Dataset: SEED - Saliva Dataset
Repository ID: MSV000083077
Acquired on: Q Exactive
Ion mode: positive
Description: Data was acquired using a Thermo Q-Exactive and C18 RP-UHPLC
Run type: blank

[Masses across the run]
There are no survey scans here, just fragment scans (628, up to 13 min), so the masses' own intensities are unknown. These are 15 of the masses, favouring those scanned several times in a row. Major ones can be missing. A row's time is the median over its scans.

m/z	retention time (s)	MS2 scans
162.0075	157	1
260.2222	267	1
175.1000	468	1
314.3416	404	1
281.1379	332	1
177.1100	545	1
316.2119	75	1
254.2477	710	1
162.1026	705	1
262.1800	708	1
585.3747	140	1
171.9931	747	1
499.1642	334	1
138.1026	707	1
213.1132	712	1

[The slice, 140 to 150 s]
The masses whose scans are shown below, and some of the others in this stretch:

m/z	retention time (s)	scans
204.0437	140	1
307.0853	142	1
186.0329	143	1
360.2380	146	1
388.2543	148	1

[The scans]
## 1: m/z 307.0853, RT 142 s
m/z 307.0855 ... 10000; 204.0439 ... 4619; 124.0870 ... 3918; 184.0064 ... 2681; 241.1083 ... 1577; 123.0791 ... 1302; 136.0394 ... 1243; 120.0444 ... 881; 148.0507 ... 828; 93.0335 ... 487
Likely Cc1cc(C)nc(NS(=O)(=O)c2ccc(NC=O)cc2)n1 (C13H14N4O3S, [M+H]+). (p = 0.73). Class: Benzene and substituted derivatives.
Peak formulas, by exact mass:
93.0335 = C6H5O+
120.0444 = C7H6NO+ (piece *c1ccc(NC=O)cc1)
123.0791 = C6H9N3+•
124.0870 = C6H10N3+ (piece *Nc1nc(C)cc(C)n1)
136.0394 = C7H6NO2+
148.0507 = C7H6N3O+
184.0064 = C7H6NO3S+ (piece *S(=O)(=O)c1ccc(NC=O)cc1)
204.0439 = C6H10N3O3S+
241.1083 = C13H13N4O+
307.0855 = C13H15N4O3S+ precursor
Possible structures for C13H14N4O3S [M+H]+ (probability):
Cc1cc(C)nc(NS(=O)(=O)c2ccc(NC=O)cc2)n1: 73%
none of these: 27%

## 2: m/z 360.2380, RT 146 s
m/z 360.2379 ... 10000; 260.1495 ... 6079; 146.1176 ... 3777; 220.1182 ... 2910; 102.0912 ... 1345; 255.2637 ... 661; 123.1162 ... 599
Likely formula C18H33NO6 ([M+H]+, ion C18H34NO6+). (p = 0.92). Class: Fatty Acyls. This scan alone may not settle the call.
Peak formulas, by exact mass:
102.0912 = C5H12NO+
123.1162 = C9H15+
146.1176 = C7H16NO2+
220.1182 = C9H18NO5+
260.1495 = C12H22NO5+
360.2379 = C18H34NO6+ precursor
Possible structures for C18H33NO6 [M+H]+ (probability):
COC(=O)CCC(=O)OCCOCCN1C(C)(C)CC(O)CC1(C)C (in silico): 11%
COC(=O)CCC(=O)OC1CC(C)(C)N(OCC(C)(C)O)C(C)(C)C1: 6%
none of these: 83%

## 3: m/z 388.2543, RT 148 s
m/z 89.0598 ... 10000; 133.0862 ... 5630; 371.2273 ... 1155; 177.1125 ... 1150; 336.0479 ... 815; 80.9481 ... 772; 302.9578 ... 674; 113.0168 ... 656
Likely Octaethylene glycol, OCCOCCOCCOCCOCCOCCOCCOCCO (C16H34O9, [M+NH4]+). (p = 0.89). Class: Organooxygen compounds.
Peak formulas, by exact mass:
89.0598 = C4H9O2+ (piece *CCOCCO)
133.0862 = C6H13O3+ (piece *CCOCCOCCO)
177.1125 = C8H17O4+ (piece *CCOCCOCCOCCO)
371.2273 = C16H35O9+
Possible structures for C16H34O9 [M+NH4]+ (probability):
Octaethylene glycol, OCCOCCOCCOCCOCCOCCOCCOCCO: 89%
none of these: 11%

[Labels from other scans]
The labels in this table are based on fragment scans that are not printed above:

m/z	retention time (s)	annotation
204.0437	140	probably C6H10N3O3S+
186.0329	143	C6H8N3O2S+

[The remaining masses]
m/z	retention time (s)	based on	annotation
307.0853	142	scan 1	likely Cc1cc(C)nc(NS(=O)(=O)c2ccc(NC=O)cc2)n1, C13H14N4O3S [M+H]+
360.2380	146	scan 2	probably C18H33NO6 [M+H]+
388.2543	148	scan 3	likely Octaethylene glycol, C16H34O9 [M+NH4]+, usually a lab contaminant